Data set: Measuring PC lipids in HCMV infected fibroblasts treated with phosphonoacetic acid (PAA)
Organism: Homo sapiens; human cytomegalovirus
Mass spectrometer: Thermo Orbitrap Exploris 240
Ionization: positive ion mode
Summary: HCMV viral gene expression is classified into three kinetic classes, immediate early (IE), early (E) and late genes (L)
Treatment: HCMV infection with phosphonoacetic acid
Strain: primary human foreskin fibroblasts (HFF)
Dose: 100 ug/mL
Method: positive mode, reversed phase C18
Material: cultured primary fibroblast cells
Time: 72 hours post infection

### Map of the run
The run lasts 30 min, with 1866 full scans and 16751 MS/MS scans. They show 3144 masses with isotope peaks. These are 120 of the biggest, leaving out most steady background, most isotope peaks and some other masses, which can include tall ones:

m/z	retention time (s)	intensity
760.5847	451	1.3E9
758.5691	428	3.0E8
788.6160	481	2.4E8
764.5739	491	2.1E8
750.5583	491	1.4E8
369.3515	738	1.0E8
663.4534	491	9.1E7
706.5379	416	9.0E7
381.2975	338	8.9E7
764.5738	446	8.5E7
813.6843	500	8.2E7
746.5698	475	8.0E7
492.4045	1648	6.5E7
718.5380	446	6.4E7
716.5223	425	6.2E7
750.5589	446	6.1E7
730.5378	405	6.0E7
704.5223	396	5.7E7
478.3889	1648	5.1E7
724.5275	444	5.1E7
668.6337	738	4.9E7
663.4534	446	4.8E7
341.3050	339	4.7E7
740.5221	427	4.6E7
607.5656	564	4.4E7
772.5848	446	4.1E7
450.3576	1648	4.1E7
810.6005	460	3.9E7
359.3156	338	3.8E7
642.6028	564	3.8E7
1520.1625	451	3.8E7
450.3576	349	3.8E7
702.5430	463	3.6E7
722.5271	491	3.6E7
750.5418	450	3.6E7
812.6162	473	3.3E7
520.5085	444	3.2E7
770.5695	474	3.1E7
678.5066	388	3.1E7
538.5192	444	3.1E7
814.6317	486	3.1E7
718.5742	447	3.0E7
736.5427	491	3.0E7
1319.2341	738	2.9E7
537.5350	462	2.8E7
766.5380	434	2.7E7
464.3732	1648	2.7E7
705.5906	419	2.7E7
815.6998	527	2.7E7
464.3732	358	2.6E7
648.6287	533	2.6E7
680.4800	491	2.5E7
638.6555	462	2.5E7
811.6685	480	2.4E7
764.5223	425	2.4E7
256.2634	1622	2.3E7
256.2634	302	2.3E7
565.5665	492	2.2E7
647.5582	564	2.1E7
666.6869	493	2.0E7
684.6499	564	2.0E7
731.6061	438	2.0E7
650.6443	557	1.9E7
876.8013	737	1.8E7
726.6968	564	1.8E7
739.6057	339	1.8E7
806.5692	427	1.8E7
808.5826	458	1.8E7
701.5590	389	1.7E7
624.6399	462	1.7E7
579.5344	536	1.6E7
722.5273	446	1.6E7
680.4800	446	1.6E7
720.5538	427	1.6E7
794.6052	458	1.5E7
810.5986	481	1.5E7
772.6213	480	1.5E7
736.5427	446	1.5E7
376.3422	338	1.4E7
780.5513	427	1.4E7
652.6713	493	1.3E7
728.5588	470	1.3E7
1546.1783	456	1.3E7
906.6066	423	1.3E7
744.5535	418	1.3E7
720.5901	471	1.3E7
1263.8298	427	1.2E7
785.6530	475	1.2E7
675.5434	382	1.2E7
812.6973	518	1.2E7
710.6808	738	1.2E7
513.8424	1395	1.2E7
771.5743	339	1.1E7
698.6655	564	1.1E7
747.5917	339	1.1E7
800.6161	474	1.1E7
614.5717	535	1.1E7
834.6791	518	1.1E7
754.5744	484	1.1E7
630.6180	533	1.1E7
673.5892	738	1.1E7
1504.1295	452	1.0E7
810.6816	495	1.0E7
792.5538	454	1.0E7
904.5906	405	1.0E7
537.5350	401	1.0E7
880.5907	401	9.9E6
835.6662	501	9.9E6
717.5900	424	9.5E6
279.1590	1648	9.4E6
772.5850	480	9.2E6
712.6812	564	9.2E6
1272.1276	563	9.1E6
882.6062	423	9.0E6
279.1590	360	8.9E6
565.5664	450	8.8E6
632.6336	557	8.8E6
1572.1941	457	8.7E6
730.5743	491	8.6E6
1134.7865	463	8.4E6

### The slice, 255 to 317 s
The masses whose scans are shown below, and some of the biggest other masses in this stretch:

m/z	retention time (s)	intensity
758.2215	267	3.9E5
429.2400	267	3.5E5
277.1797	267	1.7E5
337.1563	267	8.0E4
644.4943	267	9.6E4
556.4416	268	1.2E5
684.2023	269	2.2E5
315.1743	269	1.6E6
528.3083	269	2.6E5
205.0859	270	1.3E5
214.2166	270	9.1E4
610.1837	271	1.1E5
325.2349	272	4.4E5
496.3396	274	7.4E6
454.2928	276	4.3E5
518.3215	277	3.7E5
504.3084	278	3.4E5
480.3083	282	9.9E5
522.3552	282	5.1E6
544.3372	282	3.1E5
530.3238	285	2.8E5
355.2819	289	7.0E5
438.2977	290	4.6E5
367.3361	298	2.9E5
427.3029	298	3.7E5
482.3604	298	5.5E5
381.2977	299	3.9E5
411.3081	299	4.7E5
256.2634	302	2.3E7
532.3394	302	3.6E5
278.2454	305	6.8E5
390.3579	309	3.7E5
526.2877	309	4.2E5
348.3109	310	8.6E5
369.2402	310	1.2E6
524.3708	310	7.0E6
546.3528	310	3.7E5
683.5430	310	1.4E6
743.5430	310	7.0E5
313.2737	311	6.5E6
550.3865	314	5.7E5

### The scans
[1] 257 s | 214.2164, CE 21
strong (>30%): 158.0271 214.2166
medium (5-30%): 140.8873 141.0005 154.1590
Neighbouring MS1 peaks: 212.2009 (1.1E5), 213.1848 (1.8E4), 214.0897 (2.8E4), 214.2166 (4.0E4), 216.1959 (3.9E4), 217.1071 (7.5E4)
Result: Ion formula probably C13H28NO+.

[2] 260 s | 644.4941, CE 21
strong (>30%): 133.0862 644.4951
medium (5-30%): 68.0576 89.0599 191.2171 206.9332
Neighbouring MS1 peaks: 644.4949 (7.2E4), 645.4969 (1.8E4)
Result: Ion C32H70NO11+, likely [M+NH4]+ of C32H66O11; structure open. Estimated probability 0.81.
Candidates for C32H66O11 [M+NH4]+, with the chance of each: CCCCCCCCCCCCOCCOCCOCCOCCOCCOCCOCCOCCOCCOCCO: 0.43; none of these: 0.57
Annotated peaks: 644.4951 C32H70NO11+ (precursor); 133.0862 C6H13O3+; 89.0599 C4H9O2+

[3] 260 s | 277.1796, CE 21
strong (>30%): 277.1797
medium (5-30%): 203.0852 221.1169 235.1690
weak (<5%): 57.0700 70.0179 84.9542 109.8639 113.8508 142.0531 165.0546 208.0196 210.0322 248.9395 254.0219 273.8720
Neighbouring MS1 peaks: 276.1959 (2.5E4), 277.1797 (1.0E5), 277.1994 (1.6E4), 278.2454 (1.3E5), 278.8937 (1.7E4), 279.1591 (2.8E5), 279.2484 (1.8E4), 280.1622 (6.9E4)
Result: Ion formula probably C17H25O3+. This scan alone may not settle the call.

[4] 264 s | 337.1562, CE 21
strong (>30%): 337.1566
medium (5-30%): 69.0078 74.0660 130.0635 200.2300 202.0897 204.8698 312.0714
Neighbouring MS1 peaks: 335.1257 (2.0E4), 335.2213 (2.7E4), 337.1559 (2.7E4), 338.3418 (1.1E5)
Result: Ion formula probably C23H22NaO+. Another ion of the same compound would help confirm this.

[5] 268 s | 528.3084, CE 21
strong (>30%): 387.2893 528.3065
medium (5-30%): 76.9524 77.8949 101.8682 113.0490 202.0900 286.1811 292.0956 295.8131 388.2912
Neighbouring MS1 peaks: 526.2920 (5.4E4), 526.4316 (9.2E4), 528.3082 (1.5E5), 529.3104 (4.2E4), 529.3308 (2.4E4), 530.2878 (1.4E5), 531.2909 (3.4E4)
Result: Lipid: LPE 22:5 (C27H46NO7P, [M+H]+).
Annotated peaks: 528.3065 C27H47NO7P+ (precursor); 387.2893 C25H39O3+; 286.1811 C18H24NO2+

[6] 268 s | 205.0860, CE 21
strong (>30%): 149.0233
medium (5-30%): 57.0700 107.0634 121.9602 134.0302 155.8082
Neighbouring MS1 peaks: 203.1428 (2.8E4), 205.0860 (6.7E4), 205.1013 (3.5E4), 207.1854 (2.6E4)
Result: The ion is C12H13O3+. Estimated probability 0.97.
Annotated peaks: 149.0233 C8H5O3+ (C4H8 lost); 57.0700 C4H9+

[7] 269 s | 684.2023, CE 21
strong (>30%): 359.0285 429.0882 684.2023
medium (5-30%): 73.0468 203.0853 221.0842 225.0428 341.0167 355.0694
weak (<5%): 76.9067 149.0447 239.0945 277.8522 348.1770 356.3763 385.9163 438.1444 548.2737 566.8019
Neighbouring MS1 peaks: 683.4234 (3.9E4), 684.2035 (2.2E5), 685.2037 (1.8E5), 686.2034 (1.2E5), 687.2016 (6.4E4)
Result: Likely siloxane background ion. Estimated probability 0.95.

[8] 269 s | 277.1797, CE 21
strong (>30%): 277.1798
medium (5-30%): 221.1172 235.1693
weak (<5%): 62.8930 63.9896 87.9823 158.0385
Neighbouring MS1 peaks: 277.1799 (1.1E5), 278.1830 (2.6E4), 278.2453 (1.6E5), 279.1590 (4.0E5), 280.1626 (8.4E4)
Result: Ion formula probably C17H25O3+. Estimated probability 0.83.
Annotated peaks: 277.1798 C17H25O3+ (precursor); 235.1693 C15H23O2+ (C2H2O lost); 221.1172 C13H17O3+ (C4H8 lost)

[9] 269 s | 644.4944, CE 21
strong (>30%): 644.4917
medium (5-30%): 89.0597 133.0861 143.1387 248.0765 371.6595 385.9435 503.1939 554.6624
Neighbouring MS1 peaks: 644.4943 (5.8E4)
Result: Ion formula probably C32H70NO11+.

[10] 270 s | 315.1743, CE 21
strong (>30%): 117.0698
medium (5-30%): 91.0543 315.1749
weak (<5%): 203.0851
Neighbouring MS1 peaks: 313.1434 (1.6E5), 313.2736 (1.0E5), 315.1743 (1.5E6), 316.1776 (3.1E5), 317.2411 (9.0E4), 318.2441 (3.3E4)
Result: Ion formula probably C23H23O+. Estimated probability 0.78.
Annotated peaks: 315.1749 C23H23O+ (precursor); 203.0851 C16H11+; 117.0698 C9H9+; 91.0543 C7H7+

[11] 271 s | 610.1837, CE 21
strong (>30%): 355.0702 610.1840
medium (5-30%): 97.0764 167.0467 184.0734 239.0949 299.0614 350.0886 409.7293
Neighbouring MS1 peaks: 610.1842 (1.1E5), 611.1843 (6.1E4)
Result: Likely siloxane background ion. Estimated probability 0.95.

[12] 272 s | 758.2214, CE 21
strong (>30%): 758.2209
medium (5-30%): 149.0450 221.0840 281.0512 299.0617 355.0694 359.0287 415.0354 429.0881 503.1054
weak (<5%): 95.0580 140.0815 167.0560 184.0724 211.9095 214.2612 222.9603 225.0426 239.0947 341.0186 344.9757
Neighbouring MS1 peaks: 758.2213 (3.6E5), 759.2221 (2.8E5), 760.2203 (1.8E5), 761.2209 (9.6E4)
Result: No confident match or formula.

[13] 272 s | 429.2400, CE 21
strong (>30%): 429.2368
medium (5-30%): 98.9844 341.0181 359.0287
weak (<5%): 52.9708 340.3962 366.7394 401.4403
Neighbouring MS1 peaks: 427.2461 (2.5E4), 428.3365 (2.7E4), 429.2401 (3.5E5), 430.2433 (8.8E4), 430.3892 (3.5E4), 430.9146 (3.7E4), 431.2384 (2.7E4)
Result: Likely siloxane background ion. This scan alone may not settle the call. Estimated probability 0.93.

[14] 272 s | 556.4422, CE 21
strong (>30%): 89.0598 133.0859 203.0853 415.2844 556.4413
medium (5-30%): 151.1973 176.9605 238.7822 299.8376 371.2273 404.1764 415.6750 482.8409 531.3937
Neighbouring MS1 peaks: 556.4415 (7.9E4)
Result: Ion formula probably C28H62NO9+.

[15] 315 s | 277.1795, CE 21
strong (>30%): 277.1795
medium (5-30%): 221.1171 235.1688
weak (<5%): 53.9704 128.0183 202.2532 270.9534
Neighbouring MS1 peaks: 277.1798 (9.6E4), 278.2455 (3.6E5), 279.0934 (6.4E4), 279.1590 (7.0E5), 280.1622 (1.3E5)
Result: Ion formula probably C17H25O3+. Estimated probability 0.71.
Annotated peaks: 277.1795 C17H25O3+ (precursor); 235.1688 C15H23O2+ (C2H2O lost); 221.1171 C13H17O3+ (C4H8 lost)

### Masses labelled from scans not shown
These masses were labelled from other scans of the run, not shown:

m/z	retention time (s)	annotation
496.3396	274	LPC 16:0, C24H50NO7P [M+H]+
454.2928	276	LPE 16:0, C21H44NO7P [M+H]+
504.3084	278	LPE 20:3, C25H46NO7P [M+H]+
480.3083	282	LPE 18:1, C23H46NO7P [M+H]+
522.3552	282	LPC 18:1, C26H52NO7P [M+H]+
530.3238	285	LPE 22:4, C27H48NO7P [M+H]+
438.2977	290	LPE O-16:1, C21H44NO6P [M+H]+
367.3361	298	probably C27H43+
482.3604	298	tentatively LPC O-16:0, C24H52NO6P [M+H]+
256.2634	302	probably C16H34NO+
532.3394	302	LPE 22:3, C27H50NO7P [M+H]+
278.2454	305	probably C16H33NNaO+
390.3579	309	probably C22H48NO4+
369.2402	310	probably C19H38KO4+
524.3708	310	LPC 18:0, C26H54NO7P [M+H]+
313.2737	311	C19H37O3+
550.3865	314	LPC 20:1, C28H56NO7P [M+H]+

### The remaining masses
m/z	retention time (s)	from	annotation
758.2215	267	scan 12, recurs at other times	not assigned (perhaps background, or a peak's tail)
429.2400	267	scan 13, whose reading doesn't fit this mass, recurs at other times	not assigned (perhaps background, or a peak's tail)
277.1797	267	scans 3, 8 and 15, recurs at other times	tentatively C17H25O3+ (perhaps background, or a peak's tail)
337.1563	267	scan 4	tentatively C23H22NaO+
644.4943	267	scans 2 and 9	probably C32H66O11 [M+NH4]+
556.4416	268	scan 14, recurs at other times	tentatively C28H62NO9+ (perhaps background, or a peak's tail)
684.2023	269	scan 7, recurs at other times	probably a siloxane background ion (perhaps background, or a peak's tail)
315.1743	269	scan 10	tentatively C23H23O+
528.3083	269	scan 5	LPE 22:5, C27H46NO7P [M+H]+
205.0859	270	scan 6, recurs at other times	C12H13O3+ (perhaps background, or a peak's tail)
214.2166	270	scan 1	tentatively C13H28NO+
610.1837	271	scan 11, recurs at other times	probably a siloxane background ion (perhaps background, or a peak's tail)
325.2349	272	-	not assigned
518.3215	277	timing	probably [M+Na]+ of the molecule that gives 496.3396 (LPC 16:0)
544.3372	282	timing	probably [M+Na]+ of the molecule that gives 522.3552 (LPC 18:1)
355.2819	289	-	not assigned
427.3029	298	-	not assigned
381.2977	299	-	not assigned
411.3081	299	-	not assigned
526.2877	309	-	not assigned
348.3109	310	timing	probably [M+NH4]+ of the molecule that gives 369.2402 (C19H38O4)
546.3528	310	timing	probably [M+Na]+ of the molecule that gives 524.3708 (LPC 18:0)
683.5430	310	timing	probably [2M+Na]+ of the molecule that gives 369.2402 (C19H38O4)
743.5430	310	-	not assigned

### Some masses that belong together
- At 274 s, 2 masses probably come from one molecule, LPC 16:0 (C24H50NO7P): 496.3396 [M+H]+ and 518.3215 [M+Na]+.
- At 282 s, 2 masses probably come from one molecule, LPC 18:1 (C26H52NO7P): 522.3552 [M+H]+ and 544.3372 [M+Na]+.
- At 310 s, 2 masses probably come from one molecule, LPC 18:0 (C26H54NO7P): 524.3708 [M+H]+ and 546.3528 [M+Na]+.
- At 310 s, 3 masses probably come from one molecule, C19H38O4: 369.2402 [M+K]+, 348.3109 [M+NH4]+ and 683.5430 [2M+Na]+.